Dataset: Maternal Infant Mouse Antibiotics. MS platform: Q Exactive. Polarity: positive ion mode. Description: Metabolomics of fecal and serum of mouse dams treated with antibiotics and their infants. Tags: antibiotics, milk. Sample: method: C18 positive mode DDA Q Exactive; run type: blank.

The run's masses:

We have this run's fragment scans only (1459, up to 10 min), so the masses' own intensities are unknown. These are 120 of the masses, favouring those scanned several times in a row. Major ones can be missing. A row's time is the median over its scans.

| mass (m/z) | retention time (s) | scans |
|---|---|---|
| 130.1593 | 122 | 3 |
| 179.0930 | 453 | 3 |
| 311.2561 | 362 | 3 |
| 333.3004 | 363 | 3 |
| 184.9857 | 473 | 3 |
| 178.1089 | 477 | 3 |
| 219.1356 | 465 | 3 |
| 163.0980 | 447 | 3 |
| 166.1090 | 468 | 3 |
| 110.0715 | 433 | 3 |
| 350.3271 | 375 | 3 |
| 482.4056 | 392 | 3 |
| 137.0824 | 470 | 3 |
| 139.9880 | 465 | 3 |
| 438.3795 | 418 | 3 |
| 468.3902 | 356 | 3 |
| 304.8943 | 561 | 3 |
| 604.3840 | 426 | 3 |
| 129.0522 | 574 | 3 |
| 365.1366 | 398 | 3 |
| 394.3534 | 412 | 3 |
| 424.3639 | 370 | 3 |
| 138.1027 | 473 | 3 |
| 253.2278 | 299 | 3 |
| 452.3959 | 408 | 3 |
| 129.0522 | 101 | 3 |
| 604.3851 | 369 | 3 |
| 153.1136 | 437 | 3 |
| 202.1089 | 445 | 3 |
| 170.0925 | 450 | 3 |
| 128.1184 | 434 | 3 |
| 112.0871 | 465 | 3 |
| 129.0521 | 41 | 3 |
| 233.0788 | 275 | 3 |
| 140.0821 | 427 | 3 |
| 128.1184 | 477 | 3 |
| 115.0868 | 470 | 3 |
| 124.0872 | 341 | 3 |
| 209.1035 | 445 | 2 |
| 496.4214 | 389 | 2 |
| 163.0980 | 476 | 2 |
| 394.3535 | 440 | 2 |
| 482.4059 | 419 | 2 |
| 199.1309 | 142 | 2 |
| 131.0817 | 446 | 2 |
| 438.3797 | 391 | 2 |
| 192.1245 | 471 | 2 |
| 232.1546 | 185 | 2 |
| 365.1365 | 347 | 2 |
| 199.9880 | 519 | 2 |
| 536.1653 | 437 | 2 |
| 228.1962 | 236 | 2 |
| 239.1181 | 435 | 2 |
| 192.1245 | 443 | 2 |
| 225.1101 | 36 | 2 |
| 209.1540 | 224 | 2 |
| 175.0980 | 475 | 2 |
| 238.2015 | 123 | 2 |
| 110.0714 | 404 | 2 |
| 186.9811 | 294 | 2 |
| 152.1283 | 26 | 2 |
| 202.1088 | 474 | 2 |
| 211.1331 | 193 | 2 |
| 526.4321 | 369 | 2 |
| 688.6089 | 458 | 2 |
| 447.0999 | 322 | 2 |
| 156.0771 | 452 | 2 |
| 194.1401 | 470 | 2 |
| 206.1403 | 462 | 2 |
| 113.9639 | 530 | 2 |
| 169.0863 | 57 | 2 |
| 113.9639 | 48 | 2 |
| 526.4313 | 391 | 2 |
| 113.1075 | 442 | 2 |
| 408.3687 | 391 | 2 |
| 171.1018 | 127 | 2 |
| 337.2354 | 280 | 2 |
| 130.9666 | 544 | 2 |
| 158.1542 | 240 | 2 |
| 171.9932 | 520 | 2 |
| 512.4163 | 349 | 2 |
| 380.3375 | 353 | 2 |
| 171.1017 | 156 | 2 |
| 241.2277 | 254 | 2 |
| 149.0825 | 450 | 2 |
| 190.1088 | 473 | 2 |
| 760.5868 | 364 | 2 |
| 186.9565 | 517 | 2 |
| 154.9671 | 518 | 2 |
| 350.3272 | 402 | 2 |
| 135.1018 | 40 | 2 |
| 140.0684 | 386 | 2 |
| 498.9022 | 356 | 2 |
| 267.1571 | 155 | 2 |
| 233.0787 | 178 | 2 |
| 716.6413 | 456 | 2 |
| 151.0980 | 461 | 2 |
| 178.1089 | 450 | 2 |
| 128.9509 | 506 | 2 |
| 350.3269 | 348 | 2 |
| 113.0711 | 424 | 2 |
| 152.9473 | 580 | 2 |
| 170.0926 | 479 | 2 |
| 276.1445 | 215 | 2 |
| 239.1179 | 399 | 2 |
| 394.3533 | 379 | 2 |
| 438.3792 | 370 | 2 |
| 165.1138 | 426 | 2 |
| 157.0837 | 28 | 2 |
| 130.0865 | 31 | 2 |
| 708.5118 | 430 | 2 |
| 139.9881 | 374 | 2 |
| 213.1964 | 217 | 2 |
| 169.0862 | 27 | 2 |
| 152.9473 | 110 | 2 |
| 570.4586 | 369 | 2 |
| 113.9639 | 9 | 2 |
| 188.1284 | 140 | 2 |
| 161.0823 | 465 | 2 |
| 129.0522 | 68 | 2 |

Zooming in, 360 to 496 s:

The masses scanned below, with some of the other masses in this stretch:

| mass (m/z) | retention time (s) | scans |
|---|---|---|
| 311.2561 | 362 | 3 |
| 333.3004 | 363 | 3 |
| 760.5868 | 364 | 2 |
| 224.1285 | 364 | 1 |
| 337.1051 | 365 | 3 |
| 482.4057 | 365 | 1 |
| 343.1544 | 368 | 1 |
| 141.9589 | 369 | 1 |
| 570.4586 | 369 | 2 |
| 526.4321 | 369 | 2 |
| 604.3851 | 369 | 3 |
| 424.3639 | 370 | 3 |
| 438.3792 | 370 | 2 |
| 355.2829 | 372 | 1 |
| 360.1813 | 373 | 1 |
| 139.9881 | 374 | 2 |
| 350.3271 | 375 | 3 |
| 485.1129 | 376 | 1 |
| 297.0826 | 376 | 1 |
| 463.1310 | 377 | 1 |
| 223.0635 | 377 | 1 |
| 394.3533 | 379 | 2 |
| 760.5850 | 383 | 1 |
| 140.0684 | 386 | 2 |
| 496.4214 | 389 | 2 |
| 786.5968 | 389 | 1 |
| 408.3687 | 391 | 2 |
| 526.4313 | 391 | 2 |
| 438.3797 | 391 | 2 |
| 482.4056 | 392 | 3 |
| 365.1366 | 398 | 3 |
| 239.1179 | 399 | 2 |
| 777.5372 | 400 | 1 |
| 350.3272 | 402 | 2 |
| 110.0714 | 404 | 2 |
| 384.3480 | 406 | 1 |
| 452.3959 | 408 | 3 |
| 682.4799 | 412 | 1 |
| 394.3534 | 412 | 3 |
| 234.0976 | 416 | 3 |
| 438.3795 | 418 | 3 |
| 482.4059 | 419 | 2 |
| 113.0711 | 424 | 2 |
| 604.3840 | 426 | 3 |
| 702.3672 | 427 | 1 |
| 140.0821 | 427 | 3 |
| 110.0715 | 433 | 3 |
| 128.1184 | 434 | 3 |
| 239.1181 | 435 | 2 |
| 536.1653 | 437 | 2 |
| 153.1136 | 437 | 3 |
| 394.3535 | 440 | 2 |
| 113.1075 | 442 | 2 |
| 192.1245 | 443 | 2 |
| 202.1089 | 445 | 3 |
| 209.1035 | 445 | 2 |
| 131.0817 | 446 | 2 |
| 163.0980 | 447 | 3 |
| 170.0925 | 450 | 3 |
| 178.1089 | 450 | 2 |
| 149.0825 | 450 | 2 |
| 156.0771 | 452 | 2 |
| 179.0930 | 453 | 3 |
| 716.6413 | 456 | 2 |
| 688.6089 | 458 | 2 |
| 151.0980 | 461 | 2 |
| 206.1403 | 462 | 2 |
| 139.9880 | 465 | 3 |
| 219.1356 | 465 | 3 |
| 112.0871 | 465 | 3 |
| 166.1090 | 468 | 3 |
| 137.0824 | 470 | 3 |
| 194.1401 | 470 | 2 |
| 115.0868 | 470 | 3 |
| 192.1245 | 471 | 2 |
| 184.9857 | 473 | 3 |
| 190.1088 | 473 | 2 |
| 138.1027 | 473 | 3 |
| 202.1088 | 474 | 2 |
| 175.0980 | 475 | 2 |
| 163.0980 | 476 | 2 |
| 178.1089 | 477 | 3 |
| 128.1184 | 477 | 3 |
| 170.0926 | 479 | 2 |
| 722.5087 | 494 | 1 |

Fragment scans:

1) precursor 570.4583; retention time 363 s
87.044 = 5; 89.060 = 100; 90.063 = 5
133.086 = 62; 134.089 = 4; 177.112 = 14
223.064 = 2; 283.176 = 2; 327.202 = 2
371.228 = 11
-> Fragment formulas: 177.112 C8H17O4+, 133.086 C6H13O3+, 89.060 C4H9O2+. Ion C29H64NO9+, likely [M+NH4]+ of C29H60O9; structure open. (p = 0.96). Class: Organooxygen compounds.
Structure candidates for C29H60O9 [M+NH4]+, most likely first:
  CCCCCCCCCCCC(C)OCCOCCOCCOCCOCCOCCOCCOCCO, p=0.26
  CCCCCCCCCCCCCOCCOCCOCCOCCOCCOCCOCCOCCO, p=0.14
  CCCCCCCCCCC(CC)OCCOCCOCCOCCOCCOCCOCCOCCO (in silico), p=0.04
  CCCCCCC(CCCCCC)OCCOCCOCCOCCOCCOCCOCCOCCO (in silico), p=0.03
  something else, p=0.53

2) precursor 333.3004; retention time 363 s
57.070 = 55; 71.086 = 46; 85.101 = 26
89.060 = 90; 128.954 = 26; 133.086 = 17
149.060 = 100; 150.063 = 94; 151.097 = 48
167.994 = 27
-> Ion formula probably C19H41O4+. A better scan would help confirm this. (p = 0.79)

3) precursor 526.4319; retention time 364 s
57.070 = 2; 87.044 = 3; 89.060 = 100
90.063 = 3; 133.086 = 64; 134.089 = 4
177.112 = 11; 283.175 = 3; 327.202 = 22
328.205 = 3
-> Ion C27H60NO8+, likely [M+NH4]+ of C27H56O8; structure open. (p = 0.98).
Structure candidates for C27H56O8 [M+NH4]+, most likely first:
  CCCCCCCCCCCCCOCCOCCOCCOCCOCCOCCOCCO, p=0.19
  CCCCCCCCCCCC(C)OCCOCCOCCOCCOCCOCCOCCO (in silico), p=0.10
  something else, p=0.71

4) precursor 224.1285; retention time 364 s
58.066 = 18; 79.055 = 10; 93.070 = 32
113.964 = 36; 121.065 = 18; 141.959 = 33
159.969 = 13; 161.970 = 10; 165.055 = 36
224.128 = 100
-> Neutral losses: C3H9N to 165.055. Composition C12H18NO3+; not identified further.

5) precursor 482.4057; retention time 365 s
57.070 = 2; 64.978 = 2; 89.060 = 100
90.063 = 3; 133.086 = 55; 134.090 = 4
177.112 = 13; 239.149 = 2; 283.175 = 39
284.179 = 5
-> Ion C25H56NO7+, likely [M+NH4]+ of C25H52O7; structure open. (p = 0.88). Class: Organooxygen compounds.
Structure candidates for C25H52O7 [M+NH4]+, most likely first:
  CCCCCCCCCCCCCOCCOCCOCCOCCOCCOCCO, p=0.27
  CCCCCCCCCCCC(C)OCCOCCOCCOCCOCCOCCO (in silico), p=0.08
  something else, p=0.65

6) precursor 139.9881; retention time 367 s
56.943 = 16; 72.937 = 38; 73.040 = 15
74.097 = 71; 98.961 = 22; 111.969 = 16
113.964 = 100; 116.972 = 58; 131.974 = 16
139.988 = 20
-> Reads as inorganic or metal-containing ion. A better scan would help confirm this. (p = 0.78)

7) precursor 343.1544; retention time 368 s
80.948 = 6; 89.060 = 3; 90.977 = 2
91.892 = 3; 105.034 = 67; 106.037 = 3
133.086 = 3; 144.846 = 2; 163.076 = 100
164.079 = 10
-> [M+H]+ of C20H22O5; probably Di(propylene glycol) dibenzoate, CC(COCC(C)OC(=O)c1ccccc1)OC(=O)c1ccccc1 or a near isomer. A better scan would help confirm this. (p = 0.77).
Structure candidates for C20H22O5 [M+H]+, most likely first:
  Di(propylene glycol) dibenzoate, CC(COCC(C)OC(=O)c1ccccc1)OC(=O)c1ccccc1, p=0.29
  1-(1-benzoyloxypropoxy)propyl benzoate, CCC(OC(=O)c1ccccc1)OC(CC)OC(=O)c1ccccc1, p=0.16
  2-(2-benzoyloxypropoxy)propyl benzoate, CC(COC(=O)c1ccccc1)OCC(C)OC(=O)c1ccccc1, p=0.08
  2-(1-benzoyloxypropan-2-yloxy)propyl benzoate, CC(COC(=O)c1ccccc1)OC(C)COC(=O)c1ccccc1, p=0.06
  3-(3-benzoyloxypropoxy)propyl benzoate, O=C(OCCCOCCCOC(=O)c1ccccc1)c1ccccc1, p=0.06
  something else, p=0.35

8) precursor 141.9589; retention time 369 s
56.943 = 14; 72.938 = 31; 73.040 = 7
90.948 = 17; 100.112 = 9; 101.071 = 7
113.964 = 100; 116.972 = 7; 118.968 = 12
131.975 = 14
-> Reads as iron adduct ion (FeC3H4NO2+). (p = 0.97)

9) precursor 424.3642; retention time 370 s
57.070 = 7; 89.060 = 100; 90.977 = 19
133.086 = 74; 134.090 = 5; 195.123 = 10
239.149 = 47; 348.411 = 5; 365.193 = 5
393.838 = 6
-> Peaks explained: 239.149 C10H23O6+, 195.123 C8H19O5+, 57.070 C4H9+. [M+NH4]+ of C22H46O6; probably Laureth-5, CCCCCCCCCCCCOCCOCCOCCOCCOCCO or a near isomer. (p = 0.76).
Structure candidates for C22H46O6 [M+NH4]+, most likely first:
  Laureth-5, CCCCCCCCCCCCOCCOCCOCCOCCOCCO, p=0.48
  CCCCCCCCCCC(C)OCCOCCOCCOCCOCCO, p=0.17
  CCCCCCCCCC(CC)OCCOCCOCCOCCOCCO, p=0.09
  CCCCCCCC(CCCC)OCCOCCOCCOCCOCCO, p=0.04
  something else, p=0.22

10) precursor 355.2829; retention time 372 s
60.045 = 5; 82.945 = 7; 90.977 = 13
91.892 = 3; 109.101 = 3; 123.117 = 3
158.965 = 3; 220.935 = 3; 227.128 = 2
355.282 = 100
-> Ion formula probably C19H40NaO4+. Another ion of the same compound would help confirm this.

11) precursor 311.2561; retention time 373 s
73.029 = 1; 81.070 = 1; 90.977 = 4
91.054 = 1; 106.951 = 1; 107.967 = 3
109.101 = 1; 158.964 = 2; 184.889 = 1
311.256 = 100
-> Composition C17H36NaO3+; not identified further. Another ion of the same compound would help confirm this.

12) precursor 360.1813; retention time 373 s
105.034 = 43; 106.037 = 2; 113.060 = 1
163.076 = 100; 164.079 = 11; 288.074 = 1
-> [M+NH4]+ of C20H22O5; best candidate, uncertain: Di(propylene glycol) dibenzoate, CC(COCC(C)OC(=O)c1ccccc1)OC(=O)c1ccccc1. (p = 0.63). Class: Benzene and substituted derivatives.
Structure candidates for C20H22O5 [M+NH4]+, most likely first:
  Di(propylene glycol) dibenzoate, CC(COCC(C)OC(=O)c1ccccc1)OC(=O)c1ccccc1, p=0.63
  2-(2-benzoyloxypropoxy)propyl benzoate, CC(COC(=O)c1ccccc1)OCC(C)OC(=O)c1ccccc1, p=0.14
  2-(1-benzoyloxypropan-2-yloxy)propyl benzoate, CC(COC(=O)c1ccccc1)OC(C)COC(=O)c1ccccc1, p=0.06
  3-(3-benzoyloxypropoxy)propyl benzoate, O=C(OCCCOCCCOC(=O)c1ccccc1)c1ccccc1, p=0.04
  something else, p=0.13

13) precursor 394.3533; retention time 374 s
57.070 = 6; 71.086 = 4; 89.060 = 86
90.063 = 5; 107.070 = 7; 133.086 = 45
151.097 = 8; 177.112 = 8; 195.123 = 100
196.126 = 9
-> Assigned product ions: 195.123 C8H19O5+, 151.097 C6H15O4+, 107.070 C4H11O3+. Ion C21H48NO5+, likely [M+NH4]+ of C21H44O5; structure open. (p = 0.98).
Structure candidates for C21H44O5 [M+NH4]+, most likely first:
  2-[2-[2-(2-tridecoxyethoxy)ethoxy]ethoxy]ethanol, CCCCCCCCCCCCCOCCOCCOCCOCCO, p=0.13
  2-[2-[2-(2-tridecan-7-yloxyethoxy)ethoxy]ethoxy]ethanol, CCCCCCC(CCCCCC)OCCOCCOCCOCCO, p=0.06
  CCCCCCCCCCCC(C)OCCOCCOCCOCCO (in silico), p=0.04
  something else, p=0.77

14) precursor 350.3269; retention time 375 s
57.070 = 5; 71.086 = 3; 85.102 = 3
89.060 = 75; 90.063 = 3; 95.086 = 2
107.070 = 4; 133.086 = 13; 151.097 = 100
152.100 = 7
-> Tentatively 2-[2-(2-tridecoxyethoxy)ethoxy]ethanol, CCCCCCCCCCCCCOCCOCCOCCO or a related isomer (C19H40O4, [M+NH4]+). (p = 0.50)

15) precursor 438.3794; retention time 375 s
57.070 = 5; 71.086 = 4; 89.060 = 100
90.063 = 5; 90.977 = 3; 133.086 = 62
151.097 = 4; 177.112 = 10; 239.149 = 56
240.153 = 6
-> Peaks explained: 239.149 C10H23O6+, 151.097 C6H15O4+, 57.070 C4H9+. Ion C23H52NO6+, likely [M+NH4]+ of C23H48O6; structure open. (p = 0.90).
Structure candidates for C23H48O6 [M+NH4]+, most likely first:
  2-[2-[2-[2-(2-tridecoxyethoxy)ethoxy]ethoxy]ethoxy]ethanol, CCCCCCCCCCCCCOCCOCCOCCOCCOCCO, p=0.13
  CCCCCCCCCCCC(C)OCCOCCOCCOCCOCCO (in silico), p=0.08
  CCCCCCCC(CCCCC)OCCOCCOCCOCCOCCO, p=0.03
  something else, p=0.76

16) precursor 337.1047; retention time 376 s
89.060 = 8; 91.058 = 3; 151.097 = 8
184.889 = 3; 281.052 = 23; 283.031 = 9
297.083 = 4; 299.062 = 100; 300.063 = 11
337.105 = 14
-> Small ions: 151.097 C6H15O4+, 89.060 C4H9O2+.

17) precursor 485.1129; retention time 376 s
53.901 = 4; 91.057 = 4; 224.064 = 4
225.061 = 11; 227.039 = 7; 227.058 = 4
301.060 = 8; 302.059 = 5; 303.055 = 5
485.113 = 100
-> Reads as siloxane background ion. (p = 0.77)

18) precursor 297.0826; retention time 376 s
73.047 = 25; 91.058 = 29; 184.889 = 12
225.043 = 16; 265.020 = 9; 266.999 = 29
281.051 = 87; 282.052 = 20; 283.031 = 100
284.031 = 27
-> Reads as iron adduct ion (FeC10H25O4S+). (p = 0.68)

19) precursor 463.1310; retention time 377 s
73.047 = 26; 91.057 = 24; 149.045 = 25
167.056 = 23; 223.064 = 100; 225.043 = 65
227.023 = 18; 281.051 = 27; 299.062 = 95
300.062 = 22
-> Assigned product ions: 299.062 C16H9F2N2O2+, 91.057 C4H11S+. C23H25F3N2O5S, [M+H-2H2O]+, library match (level 2). SMILES CC1CN(c2ccc(OC(F)(F)F)cc2)CC(C)N1S(=O)(=O)c1cccc2c1CC(C(=O)O)C2

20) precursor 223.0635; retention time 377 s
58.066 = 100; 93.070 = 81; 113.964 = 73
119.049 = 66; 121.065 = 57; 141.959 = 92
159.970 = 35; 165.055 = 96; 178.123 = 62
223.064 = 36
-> Small ions: 121.065 C8H9O+, 93.070 C7H9+, 58.066 C3H8N+.

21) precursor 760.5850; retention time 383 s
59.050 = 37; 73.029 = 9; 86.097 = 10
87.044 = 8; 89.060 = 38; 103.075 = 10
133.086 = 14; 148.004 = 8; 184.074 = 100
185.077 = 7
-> Fragment formulas: 184.074 C5H15NO4P+, 59.050 C3H7O+. phosphatidylcholine; PC 34:1; C42H82NO8P; [M+H]+.

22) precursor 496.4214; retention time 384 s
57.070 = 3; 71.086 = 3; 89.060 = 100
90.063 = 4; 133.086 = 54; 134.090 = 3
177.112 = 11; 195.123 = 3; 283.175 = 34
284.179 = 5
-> Ion C26H58NO7+, likely [M+NH4]+ of C26H54O7; structure open. (p = 0.91)

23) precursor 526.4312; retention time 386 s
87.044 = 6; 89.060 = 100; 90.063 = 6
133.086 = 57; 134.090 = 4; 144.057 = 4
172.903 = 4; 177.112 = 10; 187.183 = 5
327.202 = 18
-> Assigned ions: 327.202 C14H31O8+, 87.044 C4H7O2+. Ion C27H60NO8+, likely [M+NH4]+ of C27H56O8; structure open. (p = 0.96). Class: Organooxygen compounds.
Structure candidates for C27H56O8 [M+NH4]+, most likely first:
  CCCCCCCCCCCCCOCCOCCOCCOCCOCCOCCOCCO, p=0.19
  CCCCCCCCCCCC(C)OCCOCCOCCOCCOCCOCCOCCO (in silico), p=0.10
  something else, p=0.71

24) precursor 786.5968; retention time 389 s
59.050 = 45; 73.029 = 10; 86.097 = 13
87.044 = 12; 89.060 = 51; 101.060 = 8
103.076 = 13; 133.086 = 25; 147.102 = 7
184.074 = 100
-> Small ions: 133.086 C6H13O3+, 103.076 C5H11O2+, 89.060 C4H9O2+, 86.097 C5H12N+, 59.050 C3H7O+. Possible markers: 133.086 (polyethylene glycol unit), 89.060 (polyethylene glycol unit).

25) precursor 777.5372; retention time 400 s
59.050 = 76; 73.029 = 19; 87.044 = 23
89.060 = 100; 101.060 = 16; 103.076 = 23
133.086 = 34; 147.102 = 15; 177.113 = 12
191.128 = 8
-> Small ions: 133.086 C6H13O3+, 103.076 C5H11O2+, 89.060 C4H9O2+, 87.044 C4H7O2+, 59.050 C3H7O+. Possible markers: 133.086 (polyethylene glycol unit), 89.060 (polyethylene glycol unit).

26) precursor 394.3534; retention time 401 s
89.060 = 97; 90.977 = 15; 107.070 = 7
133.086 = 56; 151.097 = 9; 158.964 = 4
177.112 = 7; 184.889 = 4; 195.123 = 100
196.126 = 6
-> Ion C21H48NO5+, likely [M+NH4]+ of C21H44O5; structure open. (p = 0.96). Class: Organooxygen compounds.
Structure candidates for C21H44O5 [M+NH4]+, most likely first:
  2-[2-[2-(2-tridecoxyethoxy)ethoxy]ethoxy]ethanol, CCCCCCCCCCCCCOCCOCCOCCOCCO, p=0.13
  2-[2-[2-(2-tridecan-7-yloxyethoxy)ethoxy]ethoxy]ethanol, CCCCCCC(CCCCCC)OCCOCCOCCOCCO, p=0.06
  CCCCCCCCCCCC(C)OCCOCCOCCOCCO (in silico), p=0.04
  something else, p=0.77

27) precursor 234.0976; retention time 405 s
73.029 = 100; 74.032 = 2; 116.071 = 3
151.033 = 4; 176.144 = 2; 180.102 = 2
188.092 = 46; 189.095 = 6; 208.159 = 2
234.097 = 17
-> Composition C9H16NO6+; not identified further. (p = 0.99). Class: Carboxylic acids and derivatives.
Structure candidates for C9H15NO6 [M+H]+, most likely first:
  2-[bis(2-formyloxyethyl)amino]ethyl formate, O=COCCN(CCOC=O)CCOC=O, p=0.42
  3-[bis(2-formyloxyethyl)amino]propanoic acid, O=COCCN(CCOC=O)CCC(=O)O, p=0.05
  3-[bis(2-carboxyethyl)amino]propanoic acid, O=C(O)CCN(CCC(=O)O)CCC(=O)O, p=0.04
  something else, p=0.49

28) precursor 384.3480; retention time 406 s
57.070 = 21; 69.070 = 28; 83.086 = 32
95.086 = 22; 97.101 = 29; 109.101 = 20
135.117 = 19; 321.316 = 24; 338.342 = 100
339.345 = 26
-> Fragment formulas: 338.342 C22H44NO+, 83.086 C6H11+. Ion C23H46NO3+, likely [M+H]+ of C23H45NO3; structure open. (p = 0.97)

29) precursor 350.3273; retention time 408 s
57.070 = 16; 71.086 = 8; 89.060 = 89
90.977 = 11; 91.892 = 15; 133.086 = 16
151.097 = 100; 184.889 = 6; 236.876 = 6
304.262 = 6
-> Ion C19H44NO4+, likely [M+NH4]+ of C19H40O4; structure open. (p = 0.92).
Structure candidates for C19H40O4 [M+NH4]+, most likely first:
  2-[2-(2-tridecoxyethoxy)ethoxy]ethanol, CCCCCCCCCCCCCOCCOCCOCCO, p=0.50
  2-[2-(2-tridecan-2-yloxyethoxy)ethoxy]ethanol, CCCCCCCCCCCC(C)OCCOCCOCCO, p=0.09
  something else, p=0.41

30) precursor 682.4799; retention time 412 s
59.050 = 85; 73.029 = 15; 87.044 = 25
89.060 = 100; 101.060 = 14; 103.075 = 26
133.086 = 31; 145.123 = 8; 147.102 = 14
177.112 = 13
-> Small ions: 133.086 C6H13O3+, 103.075 C5H11O2+, 89.060 C4H9O2+, 87.044 C4H7O2+, 59.050 C3H7O+. Possible markers: 133.086 (polyethylene glycol unit), 89.060 (polyethylene glycol unit).

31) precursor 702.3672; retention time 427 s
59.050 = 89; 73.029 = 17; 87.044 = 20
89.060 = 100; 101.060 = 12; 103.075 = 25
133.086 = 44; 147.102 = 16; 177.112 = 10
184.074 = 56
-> Small ions: 133.086 C6H13O3+, 103.075 C5H11O2+, 89.060 C4H9O2+, 87.044 C4H7O2+, 59.050 C3H7O+. Possible markers: 133.086 (polyethylene glycol unit), 89.060 (polyethylene glycol unit).

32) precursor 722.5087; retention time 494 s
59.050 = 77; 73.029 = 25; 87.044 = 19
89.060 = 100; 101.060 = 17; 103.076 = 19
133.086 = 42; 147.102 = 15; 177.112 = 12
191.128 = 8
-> Small ions: 133.086 C6H13O3+, 89.060 C4H9O2+, 87.044 C4H7O2+, 73.029 C3H5O2+, 59.050 C3H7O+. Possible markers: 133.086 (polyethylene glycol unit), 89.060 (polyethylene glycol unit).

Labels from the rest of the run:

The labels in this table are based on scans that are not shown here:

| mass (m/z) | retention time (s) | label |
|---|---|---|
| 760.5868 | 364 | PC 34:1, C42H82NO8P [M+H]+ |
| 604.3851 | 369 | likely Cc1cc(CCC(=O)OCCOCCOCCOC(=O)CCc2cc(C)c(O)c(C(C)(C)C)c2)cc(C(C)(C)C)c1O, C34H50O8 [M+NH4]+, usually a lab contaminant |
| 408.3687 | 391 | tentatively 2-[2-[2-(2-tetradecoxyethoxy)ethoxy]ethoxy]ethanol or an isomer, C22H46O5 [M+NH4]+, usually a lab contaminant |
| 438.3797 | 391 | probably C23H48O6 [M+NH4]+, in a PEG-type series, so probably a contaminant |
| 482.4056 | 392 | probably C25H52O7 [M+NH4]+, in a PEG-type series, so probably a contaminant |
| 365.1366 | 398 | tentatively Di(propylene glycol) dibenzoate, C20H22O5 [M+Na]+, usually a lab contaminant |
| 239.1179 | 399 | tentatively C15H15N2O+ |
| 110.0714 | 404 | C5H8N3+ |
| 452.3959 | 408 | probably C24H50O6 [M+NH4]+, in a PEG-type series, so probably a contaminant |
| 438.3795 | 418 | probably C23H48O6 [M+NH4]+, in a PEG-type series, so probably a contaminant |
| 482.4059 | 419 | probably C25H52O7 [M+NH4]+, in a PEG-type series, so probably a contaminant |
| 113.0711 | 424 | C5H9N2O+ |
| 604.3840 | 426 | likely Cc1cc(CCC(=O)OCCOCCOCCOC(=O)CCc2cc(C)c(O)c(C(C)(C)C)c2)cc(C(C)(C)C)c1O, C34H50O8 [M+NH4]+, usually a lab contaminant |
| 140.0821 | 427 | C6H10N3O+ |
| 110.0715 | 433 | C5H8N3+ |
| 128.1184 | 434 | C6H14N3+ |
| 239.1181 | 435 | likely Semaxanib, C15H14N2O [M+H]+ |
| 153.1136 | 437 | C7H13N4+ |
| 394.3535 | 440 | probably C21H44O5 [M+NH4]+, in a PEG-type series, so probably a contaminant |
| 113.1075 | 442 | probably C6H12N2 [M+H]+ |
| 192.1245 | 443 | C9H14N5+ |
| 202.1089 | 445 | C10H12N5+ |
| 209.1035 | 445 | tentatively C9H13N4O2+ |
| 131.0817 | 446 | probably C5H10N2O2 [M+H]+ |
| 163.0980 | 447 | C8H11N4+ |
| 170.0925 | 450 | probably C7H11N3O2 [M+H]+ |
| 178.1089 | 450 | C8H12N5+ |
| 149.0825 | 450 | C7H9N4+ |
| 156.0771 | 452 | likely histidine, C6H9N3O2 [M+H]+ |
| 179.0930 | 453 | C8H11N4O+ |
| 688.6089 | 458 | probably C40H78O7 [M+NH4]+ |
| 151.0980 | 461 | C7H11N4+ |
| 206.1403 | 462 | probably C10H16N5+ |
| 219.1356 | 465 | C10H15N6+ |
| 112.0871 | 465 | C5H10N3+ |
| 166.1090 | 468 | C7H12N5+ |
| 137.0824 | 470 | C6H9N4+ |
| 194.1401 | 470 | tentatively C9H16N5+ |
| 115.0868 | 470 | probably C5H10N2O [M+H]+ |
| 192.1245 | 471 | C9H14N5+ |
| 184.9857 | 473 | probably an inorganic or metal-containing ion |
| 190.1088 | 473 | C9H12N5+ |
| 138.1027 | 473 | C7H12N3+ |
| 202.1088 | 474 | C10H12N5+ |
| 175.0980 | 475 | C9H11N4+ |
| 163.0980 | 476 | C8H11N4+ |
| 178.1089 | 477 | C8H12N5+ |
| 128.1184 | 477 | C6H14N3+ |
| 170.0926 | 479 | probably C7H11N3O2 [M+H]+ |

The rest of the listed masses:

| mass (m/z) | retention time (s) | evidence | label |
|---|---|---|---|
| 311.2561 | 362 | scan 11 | probably C17H36NaO3+ |
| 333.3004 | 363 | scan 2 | tentatively C19H41O4+ |
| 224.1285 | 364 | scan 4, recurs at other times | probably C12H18NO3+ (perhaps background, or a peak's tail) |
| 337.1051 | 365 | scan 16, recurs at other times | unassigned (perhaps background, or a peak's tail) |
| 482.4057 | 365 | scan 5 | probably C25H52O7 [M+NH4]+, in a PEG-type series, so probably a contaminant |
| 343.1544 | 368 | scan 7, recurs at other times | likely Di(propylene glycol) dibenzoate or an isomer, C20H22O5 [M+H]+, usually a lab contaminant (perhaps background, or a peak's tail) |
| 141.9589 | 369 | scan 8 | probably an iron adduct ion |
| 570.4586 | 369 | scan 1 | probably C29H60O9 [M+NH4]+, in a PEG-type series, so probably a contaminant |
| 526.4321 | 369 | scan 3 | probably C27H56O8 [M+NH4]+, in a PEG-type series, so probably a contaminant |
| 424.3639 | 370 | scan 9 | likely Laureth-5 or an isomer, C22H46O6 [M+NH4]+, usually a lab contaminant |
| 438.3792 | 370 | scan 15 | probably C23H48O6 [M+NH4]+, in a PEG-type series, so probably a contaminant |
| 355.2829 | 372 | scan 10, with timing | probably [M+Na]+ of the molecule that gives 350.3271 (tentatively 2-[2-(2-tridecoxyethoxy)ethoxy]ethanol or an isomer), usually a lab contaminant |
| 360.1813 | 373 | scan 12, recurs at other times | tentatively Di(propylene glycol) dibenzoate, C20H22O5 [M+NH4]+, usually a lab contaminant (perhaps background, or a peak's tail) |
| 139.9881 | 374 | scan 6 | probably an inorganic or metal-containing ion |
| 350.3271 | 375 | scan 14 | tentatively 2-[2-(2-tridecoxyethoxy)ethoxy]ethanol or an isomer, C19H40O4 [M+NH4]+, usually a lab contaminant |
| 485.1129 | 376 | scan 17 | probably a siloxane background ion |
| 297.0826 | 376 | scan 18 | probably an iron adduct ion |
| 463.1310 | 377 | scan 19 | putatively CC1CN(c2ccc(OC(F)(F)F)cc2)CC(C)N1S(=O)(=O)c1cccc2c1CC(C(=O)O)C2, C23H25F3N2O5S [M+H-2H2O]+ |
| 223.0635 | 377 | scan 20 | unassigned |
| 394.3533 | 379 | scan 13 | probably C21H44O5 [M+NH4]+, in a PEG-type series, so probably a contaminant |
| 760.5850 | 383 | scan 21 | PC 34:1, C42H82NO8P [M+H]+ |
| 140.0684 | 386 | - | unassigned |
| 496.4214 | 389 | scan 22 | probably C26H54O7 [M+NH4]+, in a PEG-type series, so probably a contaminant |
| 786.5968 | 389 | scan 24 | unassigned |
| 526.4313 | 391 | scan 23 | probably C27H56O8 [M+NH4]+, in a PEG-type series, so probably a contaminant |
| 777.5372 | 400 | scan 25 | unassigned |
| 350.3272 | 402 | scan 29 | probably C19H40O4 [M+NH4]+, in a PEG-type series, so probably a contaminant |
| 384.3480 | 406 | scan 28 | probably C23H45NO3 [M+H]+ |
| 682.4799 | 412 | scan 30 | unassigned |
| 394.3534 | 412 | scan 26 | probably C21H44O5 [M+NH4]+, in a PEG-type series, so probably a contaminant |
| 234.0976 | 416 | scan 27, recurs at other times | C9H16NO6+ (perhaps background, or a peak's tail) |
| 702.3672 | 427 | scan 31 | unassigned |
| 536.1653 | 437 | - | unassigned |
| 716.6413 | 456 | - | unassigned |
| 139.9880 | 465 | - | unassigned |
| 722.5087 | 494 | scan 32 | unassigned |

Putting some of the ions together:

- At 375 s, 2 masses probably come from one molecule, tentatively 2-[2-(2-tridecoxyethoxy)ethoxy]ethanol or an isomer (C19H40O4), usually a lab contaminant: 350.3271 [M+NH4]+ and 355.2829 [M+Na]+.